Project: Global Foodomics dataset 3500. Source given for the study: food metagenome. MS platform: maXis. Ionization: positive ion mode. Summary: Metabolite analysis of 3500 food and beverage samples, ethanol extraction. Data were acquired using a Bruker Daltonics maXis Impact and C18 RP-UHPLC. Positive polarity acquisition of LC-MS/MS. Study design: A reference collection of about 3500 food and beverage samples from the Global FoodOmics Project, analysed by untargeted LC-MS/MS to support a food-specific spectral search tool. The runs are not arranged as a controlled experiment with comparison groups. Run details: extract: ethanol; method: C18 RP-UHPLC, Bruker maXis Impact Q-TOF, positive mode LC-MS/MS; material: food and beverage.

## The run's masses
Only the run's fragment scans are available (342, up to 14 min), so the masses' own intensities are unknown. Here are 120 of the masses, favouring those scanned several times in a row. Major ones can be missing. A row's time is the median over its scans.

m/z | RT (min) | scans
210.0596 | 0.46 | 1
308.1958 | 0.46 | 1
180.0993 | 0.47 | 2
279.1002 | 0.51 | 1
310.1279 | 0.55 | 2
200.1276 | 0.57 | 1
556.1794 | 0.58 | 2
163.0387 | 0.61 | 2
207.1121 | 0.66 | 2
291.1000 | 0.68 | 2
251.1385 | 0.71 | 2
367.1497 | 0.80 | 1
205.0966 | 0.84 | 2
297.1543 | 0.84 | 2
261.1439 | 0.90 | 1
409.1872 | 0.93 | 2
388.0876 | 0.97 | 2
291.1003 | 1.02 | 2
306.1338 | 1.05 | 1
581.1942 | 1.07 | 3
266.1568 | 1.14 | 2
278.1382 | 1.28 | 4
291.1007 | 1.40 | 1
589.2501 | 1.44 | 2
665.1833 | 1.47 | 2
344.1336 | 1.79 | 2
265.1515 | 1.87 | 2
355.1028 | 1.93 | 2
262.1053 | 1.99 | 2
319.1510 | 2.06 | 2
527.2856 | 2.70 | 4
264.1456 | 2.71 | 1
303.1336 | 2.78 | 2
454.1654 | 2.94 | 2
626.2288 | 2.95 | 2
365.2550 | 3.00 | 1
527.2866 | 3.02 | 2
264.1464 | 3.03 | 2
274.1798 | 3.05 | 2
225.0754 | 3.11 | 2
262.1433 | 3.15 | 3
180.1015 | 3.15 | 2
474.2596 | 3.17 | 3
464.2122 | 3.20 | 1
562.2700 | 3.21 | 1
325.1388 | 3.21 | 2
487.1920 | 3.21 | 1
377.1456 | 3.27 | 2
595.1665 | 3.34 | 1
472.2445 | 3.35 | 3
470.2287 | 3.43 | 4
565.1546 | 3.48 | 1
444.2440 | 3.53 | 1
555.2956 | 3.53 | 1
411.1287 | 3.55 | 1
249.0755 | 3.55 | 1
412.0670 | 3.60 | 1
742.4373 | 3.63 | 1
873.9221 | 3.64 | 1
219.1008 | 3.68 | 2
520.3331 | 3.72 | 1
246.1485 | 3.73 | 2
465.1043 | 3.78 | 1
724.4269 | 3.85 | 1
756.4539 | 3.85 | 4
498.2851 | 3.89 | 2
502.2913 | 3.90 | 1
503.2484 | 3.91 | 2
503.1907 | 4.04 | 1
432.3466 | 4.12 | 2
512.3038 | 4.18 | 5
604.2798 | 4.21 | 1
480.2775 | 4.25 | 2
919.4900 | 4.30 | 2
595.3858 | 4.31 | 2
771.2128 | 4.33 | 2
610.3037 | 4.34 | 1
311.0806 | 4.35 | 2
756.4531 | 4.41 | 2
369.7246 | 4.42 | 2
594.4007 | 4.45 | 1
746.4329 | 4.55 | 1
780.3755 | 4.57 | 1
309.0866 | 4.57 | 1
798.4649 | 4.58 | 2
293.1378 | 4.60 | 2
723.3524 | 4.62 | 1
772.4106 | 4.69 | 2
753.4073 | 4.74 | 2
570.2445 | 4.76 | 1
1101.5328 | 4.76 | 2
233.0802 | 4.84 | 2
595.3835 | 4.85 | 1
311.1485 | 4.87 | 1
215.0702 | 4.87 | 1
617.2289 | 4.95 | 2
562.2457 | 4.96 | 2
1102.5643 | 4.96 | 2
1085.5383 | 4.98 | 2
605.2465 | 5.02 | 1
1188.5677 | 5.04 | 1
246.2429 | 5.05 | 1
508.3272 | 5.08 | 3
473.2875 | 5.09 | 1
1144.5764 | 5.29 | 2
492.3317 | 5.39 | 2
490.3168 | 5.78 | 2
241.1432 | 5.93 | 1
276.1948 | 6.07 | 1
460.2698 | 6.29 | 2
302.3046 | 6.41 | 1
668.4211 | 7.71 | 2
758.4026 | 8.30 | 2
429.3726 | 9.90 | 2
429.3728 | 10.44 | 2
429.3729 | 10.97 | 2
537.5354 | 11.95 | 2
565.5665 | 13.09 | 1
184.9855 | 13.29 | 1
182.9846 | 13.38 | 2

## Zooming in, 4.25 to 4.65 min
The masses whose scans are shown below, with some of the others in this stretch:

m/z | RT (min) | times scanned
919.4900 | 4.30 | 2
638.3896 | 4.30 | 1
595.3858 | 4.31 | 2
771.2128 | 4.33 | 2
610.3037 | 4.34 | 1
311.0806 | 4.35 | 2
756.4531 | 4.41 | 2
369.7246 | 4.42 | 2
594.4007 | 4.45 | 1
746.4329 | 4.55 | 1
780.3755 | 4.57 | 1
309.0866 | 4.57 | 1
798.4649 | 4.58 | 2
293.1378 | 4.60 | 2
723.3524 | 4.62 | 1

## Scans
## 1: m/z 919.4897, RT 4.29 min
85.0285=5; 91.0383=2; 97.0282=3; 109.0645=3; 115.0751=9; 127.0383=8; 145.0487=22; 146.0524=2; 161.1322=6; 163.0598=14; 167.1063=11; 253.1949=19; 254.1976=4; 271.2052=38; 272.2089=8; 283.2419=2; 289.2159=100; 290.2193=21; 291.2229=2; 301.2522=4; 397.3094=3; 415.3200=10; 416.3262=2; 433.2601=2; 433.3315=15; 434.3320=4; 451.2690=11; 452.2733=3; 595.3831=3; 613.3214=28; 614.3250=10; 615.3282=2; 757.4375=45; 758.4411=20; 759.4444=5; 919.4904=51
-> Peaks explained: 757.4375 C39H65O14+, 613.3214 C31H49O12+, 289.2159 C19H29O2+, 271.2052 C19H27O+. Composition C45H75O19+; not identified further. Confidence 0.95. Likely class: Steroids and steroid derivatives.

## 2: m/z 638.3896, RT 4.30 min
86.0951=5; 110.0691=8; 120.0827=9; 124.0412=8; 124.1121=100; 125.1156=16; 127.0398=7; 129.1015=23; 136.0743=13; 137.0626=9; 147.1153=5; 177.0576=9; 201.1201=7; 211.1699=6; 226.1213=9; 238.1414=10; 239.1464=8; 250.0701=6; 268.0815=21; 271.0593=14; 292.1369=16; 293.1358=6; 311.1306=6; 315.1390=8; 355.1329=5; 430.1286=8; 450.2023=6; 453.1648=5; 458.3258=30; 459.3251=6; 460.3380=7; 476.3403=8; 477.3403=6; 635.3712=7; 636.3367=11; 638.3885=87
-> Precursor loses C6H12O6 to 458.3258. Fragments with one fitting formula: 147.1153 C11H15+, 124.1121 C8H14N+.

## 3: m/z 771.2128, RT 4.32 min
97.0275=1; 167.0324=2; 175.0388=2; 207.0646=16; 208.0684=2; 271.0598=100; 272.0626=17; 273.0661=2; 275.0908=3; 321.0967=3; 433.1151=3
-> Assigned product ions: 271.0598 C15H11O5+, 207.0646 C11H11O4+. Composition C37H39O18+; not identified further. Confidence 0.99. Likely class: Flavonoids.

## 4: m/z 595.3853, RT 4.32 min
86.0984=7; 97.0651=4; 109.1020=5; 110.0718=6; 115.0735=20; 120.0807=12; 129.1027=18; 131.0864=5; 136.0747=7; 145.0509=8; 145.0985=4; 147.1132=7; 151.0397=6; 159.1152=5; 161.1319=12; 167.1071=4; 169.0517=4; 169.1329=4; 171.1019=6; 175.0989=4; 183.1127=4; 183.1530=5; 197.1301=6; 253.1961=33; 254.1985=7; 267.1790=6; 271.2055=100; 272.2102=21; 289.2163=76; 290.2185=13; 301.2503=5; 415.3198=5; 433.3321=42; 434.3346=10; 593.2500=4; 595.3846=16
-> Precursor loses C6H10O5 to 433.3321. Fragments with one fitting formula: 161.1319 C12H17+, 120.0807 C8H10N+.

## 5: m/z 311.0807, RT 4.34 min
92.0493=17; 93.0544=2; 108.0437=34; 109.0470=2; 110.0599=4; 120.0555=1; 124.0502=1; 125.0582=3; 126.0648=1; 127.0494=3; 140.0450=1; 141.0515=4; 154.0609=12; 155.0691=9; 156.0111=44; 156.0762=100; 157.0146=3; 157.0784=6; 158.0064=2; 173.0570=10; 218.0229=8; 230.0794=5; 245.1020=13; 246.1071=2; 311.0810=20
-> Fragment formulas: 245.1020 C12H13N4O2+, 156.0762 C6H10N3O2+, 156.0111 C6H6NO2S+, 154.0609 C6H8N3O2+, 108.0437 C6H6NO+, 92.0493 C6H6N+. [M+H]+ of C12H14N4O4S, probably Sulfadimethoxine, COc1cc(NS(=O)(=O)c2ccc(N)cc2)nc(OC)n1. Confidence 0.79.
Possible structures for C12H14N4O4S [M+H]+ (probability):
  Sulfadimethoxine, COc1cc(NS(=O)(=O)c2ccc(N)cc2)nc(OC)n1 (79%)
  sulphamoprine, COc1cc(OC)nc(NS(=O)(=O)c2ccc(N)cc2)n1 (9%)
  Sulfadoxine, COc1ncnc(NS(=O)(=O)c2ccc(N)cc2)c1OC (5%)
  not listed (7%)

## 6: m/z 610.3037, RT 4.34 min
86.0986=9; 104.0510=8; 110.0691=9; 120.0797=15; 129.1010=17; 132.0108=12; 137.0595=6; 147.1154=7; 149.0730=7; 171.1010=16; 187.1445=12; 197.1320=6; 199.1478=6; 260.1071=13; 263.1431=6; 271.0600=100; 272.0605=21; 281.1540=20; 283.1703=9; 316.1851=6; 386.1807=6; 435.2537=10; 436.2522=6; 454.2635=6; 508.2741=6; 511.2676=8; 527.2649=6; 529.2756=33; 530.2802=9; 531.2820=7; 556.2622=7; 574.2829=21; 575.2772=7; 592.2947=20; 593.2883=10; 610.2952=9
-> Precursor loses 2 H2O to 574.2829. Fragments with one fitting formula: 147.1154 C11H15+, 120.0797 C8H10N+.

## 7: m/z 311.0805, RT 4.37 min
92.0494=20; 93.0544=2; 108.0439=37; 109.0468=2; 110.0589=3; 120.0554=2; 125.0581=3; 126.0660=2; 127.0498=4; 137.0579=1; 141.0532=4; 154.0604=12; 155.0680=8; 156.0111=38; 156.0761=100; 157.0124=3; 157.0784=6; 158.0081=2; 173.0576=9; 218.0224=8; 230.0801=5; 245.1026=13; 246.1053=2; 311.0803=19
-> Fragments: 156.0761 C6H10N3O2+, 156.0111 C6H6NO2S+. [M+H]+ of C12H14N4O4S, probably Sulfadimethoxine, COc1cc(NS(=O)(=O)c2ccc(N)cc2)nc(OC)n1. Confidence 0.79.
Possible structures for C12H14N4O4S [M+H]+ (probability):
  Sulfadimethoxine, COc1cc(NS(=O)(=O)c2ccc(N)cc2)nc(OC)n1 (79%)
  sulphamoprine, COc1cc(OC)nc(NS(=O)(=O)c2ccc(N)cc2)n1 (9%)
  Sulfadoxine, COc1ncnc(NS(=O)(=O)c2ccc(N)cc2)c1OC (5%)
  not listed (7%)

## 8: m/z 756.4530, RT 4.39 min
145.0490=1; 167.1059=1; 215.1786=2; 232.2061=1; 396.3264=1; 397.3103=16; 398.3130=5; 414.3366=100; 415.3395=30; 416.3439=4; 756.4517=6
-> Assigned product ions: 414.3366 C27H44NO2+, 397.3103 C27H41O2+. Ion C39H66NO13+, likely [M+H]+ of C39H65NO13; structure open. Confidence 0.85.

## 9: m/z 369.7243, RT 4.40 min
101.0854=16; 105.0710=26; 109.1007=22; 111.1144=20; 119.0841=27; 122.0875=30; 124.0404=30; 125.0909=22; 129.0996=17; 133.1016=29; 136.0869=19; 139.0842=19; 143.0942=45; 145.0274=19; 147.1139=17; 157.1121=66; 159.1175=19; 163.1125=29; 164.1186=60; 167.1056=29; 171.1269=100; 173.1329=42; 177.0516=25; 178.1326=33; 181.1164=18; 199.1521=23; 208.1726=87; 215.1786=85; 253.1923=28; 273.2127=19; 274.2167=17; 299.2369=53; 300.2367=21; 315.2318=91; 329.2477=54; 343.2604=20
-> Fragments with one fitting formula: 133.1016 C10H13+, 109.1007 C8H13+.

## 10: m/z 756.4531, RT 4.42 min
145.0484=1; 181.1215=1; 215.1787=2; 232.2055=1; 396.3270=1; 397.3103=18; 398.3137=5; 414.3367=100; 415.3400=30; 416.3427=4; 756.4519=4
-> Fragment formulas: 414.3367 C27H44NO2+, 397.3103 C27H41O2+. Ion C39H66NO13+, likely [M+H]+ of C39H65NO13; structure open. Confidence 0.85.

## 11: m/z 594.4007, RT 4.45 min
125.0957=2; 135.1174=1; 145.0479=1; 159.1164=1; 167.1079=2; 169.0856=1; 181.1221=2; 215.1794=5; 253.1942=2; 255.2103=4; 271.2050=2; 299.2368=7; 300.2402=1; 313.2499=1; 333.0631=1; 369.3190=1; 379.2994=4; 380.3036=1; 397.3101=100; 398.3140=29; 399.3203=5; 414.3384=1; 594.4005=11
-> Peaks explained: 397.3101 C27H41O2+, 299.2368 C21H31O+. Tentative composition C33H56NO8+. Confidence 0.90.

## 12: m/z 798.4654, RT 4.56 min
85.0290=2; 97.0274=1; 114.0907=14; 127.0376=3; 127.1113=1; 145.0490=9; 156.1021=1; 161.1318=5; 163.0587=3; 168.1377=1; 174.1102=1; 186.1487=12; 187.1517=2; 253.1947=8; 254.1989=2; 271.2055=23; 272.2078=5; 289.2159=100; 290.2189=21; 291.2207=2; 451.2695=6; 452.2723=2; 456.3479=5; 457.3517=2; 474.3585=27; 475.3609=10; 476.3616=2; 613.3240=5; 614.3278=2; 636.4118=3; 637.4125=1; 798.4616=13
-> Precursor loses C12H20O10 to 474.3585. Fragment formulas: 474.3585 C29H48NO4+, 289.2159 C19H29O2+, 271.2055 C19H27O+, 186.1487 C10H20NO2+, 145.0490 C6H9O4+, 114.0907 C6H12NO+. Ion C41H68NO14+, likely [M+H]+ of C41H67NO14; structure open. Confidence 0.77.

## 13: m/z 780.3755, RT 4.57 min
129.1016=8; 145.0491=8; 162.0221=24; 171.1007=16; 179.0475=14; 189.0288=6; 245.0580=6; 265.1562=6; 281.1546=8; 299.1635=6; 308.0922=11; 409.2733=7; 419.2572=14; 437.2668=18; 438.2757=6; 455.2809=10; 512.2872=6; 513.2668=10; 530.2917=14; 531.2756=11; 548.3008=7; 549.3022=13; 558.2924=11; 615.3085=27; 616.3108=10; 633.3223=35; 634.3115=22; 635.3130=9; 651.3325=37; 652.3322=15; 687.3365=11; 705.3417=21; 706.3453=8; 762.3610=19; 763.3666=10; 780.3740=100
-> Precursor loses H2O to 762.3610, C2H5NO2 to 705.3417, C5H7NO3 to 651.3325.

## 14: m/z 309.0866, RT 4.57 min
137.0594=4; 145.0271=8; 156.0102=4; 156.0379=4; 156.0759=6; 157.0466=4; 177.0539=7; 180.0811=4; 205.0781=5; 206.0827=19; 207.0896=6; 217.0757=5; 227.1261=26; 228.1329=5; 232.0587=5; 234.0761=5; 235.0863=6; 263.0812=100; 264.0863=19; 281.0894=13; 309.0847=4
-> Precursor loses CH2O2 to 263.0812. Peaks explained: 281.0894 C16H13N2O3+, 263.0812 C16H11N2O2+, 235.0863 C15H11N2O+, 232.0587 C12H10NO4+, 177.0539 C10H9O3+, 145.0271 C9H5O2+. [M+H]+ of C17H12N2O4, probably Flazin, O=C(O)c1cc2c([nH]c3ccccc32)c(-c2ccc(CO)o2)n1. Confidence 0.79.
Possible structures for C17H12N2O4 [M+H]+ (probability):
  Flazin, O=C(O)c1cc2c([nH]c3ccccc32)c(-c2ccc(CO)o2)n1 (79%)
  not listed (21%)

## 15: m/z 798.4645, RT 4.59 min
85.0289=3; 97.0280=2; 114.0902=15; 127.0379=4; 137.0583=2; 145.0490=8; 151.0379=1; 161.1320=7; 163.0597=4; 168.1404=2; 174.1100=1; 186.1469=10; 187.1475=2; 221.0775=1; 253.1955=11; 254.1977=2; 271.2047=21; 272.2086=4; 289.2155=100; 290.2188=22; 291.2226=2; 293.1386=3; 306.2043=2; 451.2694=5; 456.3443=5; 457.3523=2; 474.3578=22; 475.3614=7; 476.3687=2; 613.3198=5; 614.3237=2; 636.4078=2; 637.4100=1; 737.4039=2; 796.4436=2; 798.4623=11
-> Precursor loses C12H20O10 to 474.3578. Assigned ions: 474.3578 C29H48NO4+, 289.2155 C19H29O2+, 271.2047 C19H27O+, 114.0902 C6H12NO+. Ion C41H68NO14+, likely [M+H]+ of C41H67NO14; structure open. Confidence 0.77. Likely class: Steroids and steroid derivatives.

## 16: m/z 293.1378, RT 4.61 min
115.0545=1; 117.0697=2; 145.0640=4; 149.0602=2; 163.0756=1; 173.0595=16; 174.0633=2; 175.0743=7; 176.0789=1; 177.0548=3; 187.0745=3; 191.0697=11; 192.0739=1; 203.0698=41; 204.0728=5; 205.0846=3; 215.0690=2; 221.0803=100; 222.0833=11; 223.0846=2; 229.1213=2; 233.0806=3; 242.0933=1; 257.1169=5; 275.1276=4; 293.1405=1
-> Assigned product ions: 257.1169 C16H17O3+, 221.0803 C12H13O4+, 203.0698 C12H11O3+, 191.0697 C11H11O3+, 175.0743 C11H11O2+, 173.0595 C11H9O2+. Composition C16H21O5+; not identified further. Confidence 1.00.
Possible structures for C16H20O5 [M+H]+ (probability):
  Coriandrone B, COc1cc2c(c3c1CC(O)C(C)(C)O3)C(=O)OC(C)C2 (15%)
  C=C(C)C(O)Cc1c(OC)cc2c(c1O)C(=O)OC(C)C2 (7%)
  COc1cc2c(c(O)c1CC1OC1(C)C)C(=O)OC(C)C2 (in silico) (5%)
  Coriandrone A, COc1cc2c(c3c1CC(C(C)(C)O)O3)C(=O)OC(C)C2 (5%)
  not listed (68%)

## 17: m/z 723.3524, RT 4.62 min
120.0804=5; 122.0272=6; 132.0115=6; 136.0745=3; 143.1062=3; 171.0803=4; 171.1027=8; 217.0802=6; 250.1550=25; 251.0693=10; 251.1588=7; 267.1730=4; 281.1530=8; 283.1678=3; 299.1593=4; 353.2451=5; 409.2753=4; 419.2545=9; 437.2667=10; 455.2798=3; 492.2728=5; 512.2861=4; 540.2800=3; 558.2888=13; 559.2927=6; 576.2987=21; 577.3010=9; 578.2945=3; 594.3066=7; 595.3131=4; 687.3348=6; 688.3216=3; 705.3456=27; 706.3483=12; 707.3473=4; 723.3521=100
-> Precursor loses C5H7NO3 to 594.3066. Fragments with one fitting formula: 143.1062 C8H15O2+, 120.0804 C8H10N+. Often a marker: 120.0804 (phenylalanine immonium); isomers are possible.

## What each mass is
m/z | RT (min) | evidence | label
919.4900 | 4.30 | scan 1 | C45H75O19+
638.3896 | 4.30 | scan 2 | unlabelled
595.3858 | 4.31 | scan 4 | unlabelled
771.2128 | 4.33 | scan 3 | C37H39O18+
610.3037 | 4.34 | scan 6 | unlabelled
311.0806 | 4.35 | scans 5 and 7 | likely Sulfadimethoxine, C12H14N4O4S [M+H]+, often an added standard
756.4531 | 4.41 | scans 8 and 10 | probably C39H65NO13 [M+H]+
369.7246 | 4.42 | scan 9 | unlabelled
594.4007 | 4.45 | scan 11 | tentatively C33H56NO8+
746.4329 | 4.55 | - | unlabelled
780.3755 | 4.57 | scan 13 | unlabelled
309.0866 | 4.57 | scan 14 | likely Flazin, C17H12N2O4 [M+H]+
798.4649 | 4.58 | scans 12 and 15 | probably C41H67NO14 [M+H]+
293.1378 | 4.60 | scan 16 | C16H21O5+
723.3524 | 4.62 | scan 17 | unlabelled